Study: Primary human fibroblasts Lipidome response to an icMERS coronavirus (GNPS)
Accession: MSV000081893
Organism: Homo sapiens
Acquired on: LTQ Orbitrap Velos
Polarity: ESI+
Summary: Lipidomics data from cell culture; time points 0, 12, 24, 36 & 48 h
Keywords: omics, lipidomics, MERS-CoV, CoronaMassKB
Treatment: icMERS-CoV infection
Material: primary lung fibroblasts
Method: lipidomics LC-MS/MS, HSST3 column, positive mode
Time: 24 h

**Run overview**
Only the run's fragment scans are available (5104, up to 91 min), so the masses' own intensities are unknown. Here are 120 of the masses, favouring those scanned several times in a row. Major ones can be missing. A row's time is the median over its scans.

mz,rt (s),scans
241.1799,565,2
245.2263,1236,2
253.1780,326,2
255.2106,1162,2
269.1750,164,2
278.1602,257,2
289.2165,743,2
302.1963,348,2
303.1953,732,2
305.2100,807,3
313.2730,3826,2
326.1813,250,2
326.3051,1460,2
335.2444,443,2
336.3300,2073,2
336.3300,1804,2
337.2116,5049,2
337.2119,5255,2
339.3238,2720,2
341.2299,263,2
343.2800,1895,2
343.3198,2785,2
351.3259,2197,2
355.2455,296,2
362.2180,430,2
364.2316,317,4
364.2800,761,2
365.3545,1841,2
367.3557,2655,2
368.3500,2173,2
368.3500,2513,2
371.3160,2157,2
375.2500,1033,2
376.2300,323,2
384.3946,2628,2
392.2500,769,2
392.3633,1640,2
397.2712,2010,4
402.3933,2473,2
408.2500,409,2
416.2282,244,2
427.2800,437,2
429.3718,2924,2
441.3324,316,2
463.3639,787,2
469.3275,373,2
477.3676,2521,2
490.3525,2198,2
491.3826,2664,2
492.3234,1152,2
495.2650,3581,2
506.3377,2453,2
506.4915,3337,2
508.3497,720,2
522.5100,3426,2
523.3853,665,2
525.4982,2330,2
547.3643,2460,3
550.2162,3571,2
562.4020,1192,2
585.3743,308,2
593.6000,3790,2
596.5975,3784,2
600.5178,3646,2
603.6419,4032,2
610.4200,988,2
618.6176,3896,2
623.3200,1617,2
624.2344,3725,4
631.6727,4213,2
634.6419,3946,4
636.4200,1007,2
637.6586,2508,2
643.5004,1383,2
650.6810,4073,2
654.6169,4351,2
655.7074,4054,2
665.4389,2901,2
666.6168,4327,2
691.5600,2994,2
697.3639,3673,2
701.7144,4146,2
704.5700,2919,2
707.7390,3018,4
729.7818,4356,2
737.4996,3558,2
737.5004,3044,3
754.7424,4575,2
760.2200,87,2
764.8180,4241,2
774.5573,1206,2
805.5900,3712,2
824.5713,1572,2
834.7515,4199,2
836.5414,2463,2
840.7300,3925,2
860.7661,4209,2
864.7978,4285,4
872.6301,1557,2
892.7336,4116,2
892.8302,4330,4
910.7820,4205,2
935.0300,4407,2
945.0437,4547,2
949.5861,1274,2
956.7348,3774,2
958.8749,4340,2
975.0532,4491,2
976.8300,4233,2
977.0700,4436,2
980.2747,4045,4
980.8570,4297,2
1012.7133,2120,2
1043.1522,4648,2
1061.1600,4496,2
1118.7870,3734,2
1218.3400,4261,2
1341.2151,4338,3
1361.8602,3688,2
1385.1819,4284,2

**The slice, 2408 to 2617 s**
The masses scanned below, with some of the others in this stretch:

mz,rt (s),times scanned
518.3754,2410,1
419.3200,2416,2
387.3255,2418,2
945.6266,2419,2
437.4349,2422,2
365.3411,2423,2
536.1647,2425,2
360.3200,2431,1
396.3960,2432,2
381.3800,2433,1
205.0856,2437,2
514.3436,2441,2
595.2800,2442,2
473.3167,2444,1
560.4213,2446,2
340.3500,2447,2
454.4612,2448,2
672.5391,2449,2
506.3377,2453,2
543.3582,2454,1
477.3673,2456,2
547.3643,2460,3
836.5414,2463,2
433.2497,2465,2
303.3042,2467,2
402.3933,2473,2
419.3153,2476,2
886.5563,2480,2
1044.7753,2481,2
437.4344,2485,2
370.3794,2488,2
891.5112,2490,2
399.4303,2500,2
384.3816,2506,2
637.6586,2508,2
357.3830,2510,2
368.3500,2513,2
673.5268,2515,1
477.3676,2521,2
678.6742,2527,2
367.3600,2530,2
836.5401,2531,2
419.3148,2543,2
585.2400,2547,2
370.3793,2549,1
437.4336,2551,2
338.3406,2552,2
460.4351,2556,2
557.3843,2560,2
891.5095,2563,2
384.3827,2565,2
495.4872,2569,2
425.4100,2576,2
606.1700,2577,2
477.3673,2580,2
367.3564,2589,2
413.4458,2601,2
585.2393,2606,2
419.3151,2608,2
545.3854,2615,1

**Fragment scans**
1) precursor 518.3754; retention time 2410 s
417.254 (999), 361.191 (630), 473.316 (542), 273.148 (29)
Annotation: Mass differences fit C2H7N to 473.316. Candidate ion formulas, none certain: C31H53NO3P+ 0.10. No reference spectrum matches.

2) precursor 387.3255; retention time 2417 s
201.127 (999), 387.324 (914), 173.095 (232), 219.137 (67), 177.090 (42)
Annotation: Tentative composition C26H43O2+.
Peak assignments: 387.324 = precursor; 219.137 = C14H19O2+; 201.127 = C14H17O+; 177.090 = C11H13O2+; 173.095 = C12H13O+

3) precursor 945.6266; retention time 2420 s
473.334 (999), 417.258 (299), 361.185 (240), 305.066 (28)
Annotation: Tentative composition C58H91O6P2+. Another ion of the same compound would help confirm this.
Peak assignments: 417.258 = C32H33+

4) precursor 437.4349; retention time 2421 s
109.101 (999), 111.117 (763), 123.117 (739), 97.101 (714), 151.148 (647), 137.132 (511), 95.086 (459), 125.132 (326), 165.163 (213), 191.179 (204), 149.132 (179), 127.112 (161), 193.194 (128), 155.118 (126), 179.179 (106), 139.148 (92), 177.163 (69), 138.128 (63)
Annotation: Ion C29H57O2+, likely [M+H]+ of C29H56O2; structure open.
Peak assignments: 193.194 = C14H25+; 191.179 = C14H23+; 179.179 = C13H23+; 177.163 = C13H21+; 165.163 = C12H21+; 151.148 = C11H19+; 149.132 = C11H17+; 139.148 = C10H19+; 137.132 = C10H17+; 127.112 = C8H15O+; 125.132 = C9H17+; 123.117 = C9H15+; 111.117 = C8H15+; 109.101 = C8H13+; 97.101 = C7H13+; 95.086 = C7H11+

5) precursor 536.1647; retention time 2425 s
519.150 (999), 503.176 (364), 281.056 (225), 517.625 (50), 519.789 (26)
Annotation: Reads as siloxane background ion. A better scan would help confirm this.

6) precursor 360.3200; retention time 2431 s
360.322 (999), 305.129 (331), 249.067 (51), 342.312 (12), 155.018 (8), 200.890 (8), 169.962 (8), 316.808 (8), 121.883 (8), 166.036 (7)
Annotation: Tentative composition C22H43NNaO+. Another ion of the same compound would help confirm this.

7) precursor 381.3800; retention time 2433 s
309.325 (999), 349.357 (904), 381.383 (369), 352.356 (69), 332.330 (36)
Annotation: Candidate ion formulas, none certain: C24H49N2O+ 0.37. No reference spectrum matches.

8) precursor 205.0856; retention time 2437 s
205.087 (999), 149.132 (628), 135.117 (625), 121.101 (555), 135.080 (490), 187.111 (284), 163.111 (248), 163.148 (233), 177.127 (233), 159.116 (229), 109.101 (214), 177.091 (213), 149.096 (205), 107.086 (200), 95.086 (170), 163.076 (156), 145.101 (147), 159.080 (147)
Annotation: Ion formula C12H13O3+; adduct and structure open.

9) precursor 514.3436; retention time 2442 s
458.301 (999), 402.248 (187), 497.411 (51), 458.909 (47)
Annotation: Tentative composition C31H49NO3P+. Another ion of the same compound would help confirm this.

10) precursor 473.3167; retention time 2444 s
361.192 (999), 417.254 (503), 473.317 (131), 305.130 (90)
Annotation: Ion C29H46O3P+, likely [M+H]+ of C29H45O3P; structure open. Class: Benzene and substituted derivatives.
Peak assignments: 473.317 = precursor; 417.254 = C25H38O3P+ (C4H8 lost); 361.192 = C21H30O3P+; 305.130 = C17H22O3P+

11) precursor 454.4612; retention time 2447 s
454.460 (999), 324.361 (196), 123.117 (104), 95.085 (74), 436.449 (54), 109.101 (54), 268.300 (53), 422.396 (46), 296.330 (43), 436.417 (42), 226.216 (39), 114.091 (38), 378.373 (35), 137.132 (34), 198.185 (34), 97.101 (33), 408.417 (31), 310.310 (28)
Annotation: Ion formula C29H60NO2+; adduct and structure open.
Peak assignments: 454.460 = precursor; 436.449 = C29H58NO+ (H2O lost); 408.417 = C27H54NO+ (C2H6O lost); 324.361 = C22H46N+; 310.310 = C20H40NO+; 296.330 = C20H42N+; 268.300 = C18H38N+; 226.216 = C14H28NO+; 198.185 = C12H24NO+; 137.132 = C10H17+; 123.117 = C9H15+; 114.091 = C6H12NO+; 109.101 = C8H13+; 97.101 = C7H13+; 95.085 = C7H11+

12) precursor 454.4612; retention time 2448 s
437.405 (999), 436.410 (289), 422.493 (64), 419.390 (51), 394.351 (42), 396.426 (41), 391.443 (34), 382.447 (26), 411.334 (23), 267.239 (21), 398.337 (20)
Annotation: Ion formula C29H60NO2+; adduct and structure open. A better scan would help confirm this. Much of the strong signal is not assigned to this ion.

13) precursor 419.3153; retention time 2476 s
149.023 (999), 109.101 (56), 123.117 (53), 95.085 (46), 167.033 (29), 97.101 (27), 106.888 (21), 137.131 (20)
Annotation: Ion C26H43O4+, likely [M+H]+ of C26H42O4; structure open. Class: Benzene and substituted derivatives.
Peak assignments: 149.023 = C8H5O3+; 123.117 = C9H15+; 109.101 = C8H13+; 95.085 = C7H11+

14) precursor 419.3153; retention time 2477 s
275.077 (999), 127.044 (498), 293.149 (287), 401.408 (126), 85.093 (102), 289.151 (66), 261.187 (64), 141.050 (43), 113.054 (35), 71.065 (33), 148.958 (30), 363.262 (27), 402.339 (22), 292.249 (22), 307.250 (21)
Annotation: Ion formula C26H43O4+; adduct and structure open. A better scan would help confirm this. Much of the strong signal is not assigned to this ion.

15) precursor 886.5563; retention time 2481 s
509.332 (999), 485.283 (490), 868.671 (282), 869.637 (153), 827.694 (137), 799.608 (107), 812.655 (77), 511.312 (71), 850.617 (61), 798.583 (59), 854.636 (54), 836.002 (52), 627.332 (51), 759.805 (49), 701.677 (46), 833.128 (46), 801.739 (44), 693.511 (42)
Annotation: Tentative composition C50H81NO10P+. Another ion of the same compound would help confirm this.

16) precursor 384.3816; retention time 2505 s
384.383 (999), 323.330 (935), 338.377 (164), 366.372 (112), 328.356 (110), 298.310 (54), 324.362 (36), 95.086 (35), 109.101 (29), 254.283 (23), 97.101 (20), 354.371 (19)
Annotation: Ion C24H50NO2+, likely [M+H]+ of C24H49NO2; structure open.
Peak assignments: 384.383 = precursor; 366.372 = C24H48NO+ (H2O lost); 338.377 = C23H48N+ (CH2O2 lost); 328.356 = C21H46NO+ (C3H4O lost); 323.330 = C22H43O+ (C2H7NO lost); 298.310 = C19H40NO+ (C5H10O lost)
Structure candidates for C24H49NO2 [M+H]+, most likely first: NAE 22:0, CCCCCCCCCCCCCCCCCCCCCC(=O)NCCO (29%); none of these (71%)

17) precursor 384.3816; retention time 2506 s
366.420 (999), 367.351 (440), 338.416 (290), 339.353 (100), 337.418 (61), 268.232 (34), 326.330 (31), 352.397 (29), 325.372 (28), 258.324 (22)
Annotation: Tentative composition C24H50NO2+. A better scan would help confirm this.

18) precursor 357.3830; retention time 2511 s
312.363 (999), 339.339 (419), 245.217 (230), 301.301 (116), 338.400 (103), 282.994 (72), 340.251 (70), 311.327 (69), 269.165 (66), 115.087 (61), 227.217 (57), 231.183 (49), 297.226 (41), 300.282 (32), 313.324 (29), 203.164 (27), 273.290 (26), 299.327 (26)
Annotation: Mass differences fit CH3NO to 312.363. Low-mass fragments fit 115.087 C5H11N2O+. Formula: undetermined. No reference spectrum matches.

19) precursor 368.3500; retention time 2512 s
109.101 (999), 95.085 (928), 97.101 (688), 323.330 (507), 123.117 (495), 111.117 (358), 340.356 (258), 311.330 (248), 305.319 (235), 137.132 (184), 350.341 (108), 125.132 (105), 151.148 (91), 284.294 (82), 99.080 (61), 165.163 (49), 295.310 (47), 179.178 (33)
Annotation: Tentative composition C23H46NO2+.
Peak assignments: 350.341 = C23H44NO+ (H2O lost); 340.356 = C22H46NO+ (CO lost); 323.330 = C22H43O+ (CH3NO lost); 311.330 = C21H43O+ (C2H3NO lost); 305.319 = C22H41+ (CH5NO2 lost); 284.294 = C18H38NO+ (C5H8O lost); 165.163 = C12H21+; 151.148 = C11H19+; 137.132 = C10H17+; 125.132 = C9H17+; 123.117 = C9H15+; 111.117 = C8H15+; 109.101 = C8H13+; 99.080 = C6H11O+; 97.101 = C7H13+; 95.085 = C7H11+

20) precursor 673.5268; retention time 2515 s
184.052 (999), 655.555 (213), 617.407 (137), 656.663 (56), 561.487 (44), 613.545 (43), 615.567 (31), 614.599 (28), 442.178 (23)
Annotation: Candidate ion formulas, none certain: C37H74N2O6P+ 0.10. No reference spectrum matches.

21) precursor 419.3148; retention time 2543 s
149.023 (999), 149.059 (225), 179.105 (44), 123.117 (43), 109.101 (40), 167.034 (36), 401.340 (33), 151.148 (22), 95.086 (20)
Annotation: Ion C26H43O4+, likely [M+H]+ of C26H42O4; structure open. Class: Benzene and substituted derivatives.
Peak assignments: 179.105 = C11H15O2+; 149.059 = C9H9O2+; 149.023 = C8H5O3+; 123.117 = C9H15+; 109.101 = C8H13+

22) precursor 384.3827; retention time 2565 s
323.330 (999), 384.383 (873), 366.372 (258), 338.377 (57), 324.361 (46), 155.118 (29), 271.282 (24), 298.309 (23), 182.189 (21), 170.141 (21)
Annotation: Ion C24H50NO2+, likely [M+H]+ of C24H49NO2; structure open.
Peak assignments: 384.383 = precursor; 366.372 = C24H48NO+ (H2O lost); 338.377 = C23H48N+ (CH2O2 lost); 324.361 = C22H46N+ (C2H4O2 lost); 323.330 = C22H43O+ (C2H7NO lost)
Structure candidates for C24H49NO2 [M+H]+, most likely first: NAE 22:0, CCCCCCCCCCCCCCCCCCCCCC(=O)NCCO (29%); none of these (71%)

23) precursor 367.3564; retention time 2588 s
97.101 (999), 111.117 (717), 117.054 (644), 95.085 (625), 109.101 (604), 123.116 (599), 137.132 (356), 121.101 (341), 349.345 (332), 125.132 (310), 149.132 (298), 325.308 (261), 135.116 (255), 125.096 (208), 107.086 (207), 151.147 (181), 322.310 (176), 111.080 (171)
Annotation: Ion C24H47O2+, likely [M+H]+ of C24H46O2; structure open.
Peak assignments: 349.345 = C24H45O+ (H2O lost); 325.308 = C21H41O2+ (C3H6 lost); 151.147 = C11H19+; 149.132 = C11H17+; 137.132 = C10H17+; 135.116 = C10H15+; 125.132 = C9H17+; 125.096 = C8H13O+; 123.116 = C9H15+; 121.101 = C9H13+; 111.117 = C8H15+; 111.080 = C7H11O+; 109.101 = C8H13+; 107.086 = C8H11+; 97.101 = C7H13+; 95.085 = C7H11+

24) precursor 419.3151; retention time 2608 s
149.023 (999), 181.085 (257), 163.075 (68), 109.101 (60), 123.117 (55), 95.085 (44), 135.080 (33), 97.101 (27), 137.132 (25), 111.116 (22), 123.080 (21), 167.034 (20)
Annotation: Ion C26H43O4+, likely [M+H]+ of C26H42O4; structure open.
Peak assignments: 181.085 = C10H13O3+; 163.075 = C10H11O2+; 149.023 = C8H5O3+; 123.117 = C9H15+; 109.101 = C8H13+; 95.085 = C7H11+

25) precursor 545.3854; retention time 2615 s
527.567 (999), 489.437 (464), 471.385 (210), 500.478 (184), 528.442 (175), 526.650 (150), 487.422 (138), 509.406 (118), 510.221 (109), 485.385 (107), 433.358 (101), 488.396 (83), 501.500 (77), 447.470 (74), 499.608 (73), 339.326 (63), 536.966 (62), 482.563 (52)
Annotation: Mass differences fit HCl to 509.406, C2H2O3 to 471.385. Formula: undetermined. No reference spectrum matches.

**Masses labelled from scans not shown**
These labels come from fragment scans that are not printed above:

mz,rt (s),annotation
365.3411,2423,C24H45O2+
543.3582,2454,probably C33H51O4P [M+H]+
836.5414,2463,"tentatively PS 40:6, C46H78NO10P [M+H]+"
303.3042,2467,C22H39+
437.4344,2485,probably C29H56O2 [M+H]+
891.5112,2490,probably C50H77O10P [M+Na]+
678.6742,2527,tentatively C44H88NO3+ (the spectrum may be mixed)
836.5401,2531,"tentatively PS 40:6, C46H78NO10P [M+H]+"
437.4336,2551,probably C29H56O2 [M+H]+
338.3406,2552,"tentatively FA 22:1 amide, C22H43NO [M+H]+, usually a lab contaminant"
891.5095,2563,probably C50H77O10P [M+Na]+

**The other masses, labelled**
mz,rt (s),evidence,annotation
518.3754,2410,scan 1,unlabelled
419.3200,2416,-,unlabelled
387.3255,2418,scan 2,tentatively C26H43O2+
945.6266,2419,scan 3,tentatively C58H91O6P2+
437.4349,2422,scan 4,probably C29H56O2 [M+H]+
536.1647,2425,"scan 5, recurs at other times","probably a siloxane background ion (perhaps background, or a peak's tail)"
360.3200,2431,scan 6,tentatively C22H43NNaO+
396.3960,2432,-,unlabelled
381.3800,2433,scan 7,unlabelled
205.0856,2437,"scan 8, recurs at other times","probably C12H13O3+ (perhaps background, or a peak's tail)"
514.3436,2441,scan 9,tentatively C31H49NO3P+
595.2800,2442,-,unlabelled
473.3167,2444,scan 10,probably C29H45O3P [M+H]+
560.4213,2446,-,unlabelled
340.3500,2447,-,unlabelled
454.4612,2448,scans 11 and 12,C29H60NO2+
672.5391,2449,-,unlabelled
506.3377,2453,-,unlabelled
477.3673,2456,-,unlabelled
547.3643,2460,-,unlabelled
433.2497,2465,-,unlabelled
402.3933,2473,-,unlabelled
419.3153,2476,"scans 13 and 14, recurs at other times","probably C26H42O4 [M+H]+ (perhaps background, or a peak's tail)"
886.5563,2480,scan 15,tentatively C50H81NO10P+
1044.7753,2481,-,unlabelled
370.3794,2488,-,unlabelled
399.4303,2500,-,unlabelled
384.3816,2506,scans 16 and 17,probably C24H49NO2 [M+H]+
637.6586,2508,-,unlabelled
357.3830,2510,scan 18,unlabelled
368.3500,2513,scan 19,tentatively C23H46NO2+
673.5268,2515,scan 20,unlabelled
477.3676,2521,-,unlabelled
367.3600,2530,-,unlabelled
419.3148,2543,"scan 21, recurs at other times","probably C26H42O4 [M+H]+ (perhaps background, or a peak's tail)"
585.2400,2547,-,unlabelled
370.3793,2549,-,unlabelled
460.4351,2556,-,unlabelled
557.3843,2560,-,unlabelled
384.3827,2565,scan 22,probably C24H49NO2 [M+H]+
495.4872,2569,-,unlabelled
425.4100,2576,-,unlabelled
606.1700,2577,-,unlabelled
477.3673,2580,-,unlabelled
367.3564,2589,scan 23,probably C24H46O2 [M+H]+
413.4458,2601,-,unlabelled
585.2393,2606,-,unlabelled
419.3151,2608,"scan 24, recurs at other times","probably C26H42O4 [M+H]+ (perhaps background, or a peak's tail)"
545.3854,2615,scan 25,unlabelled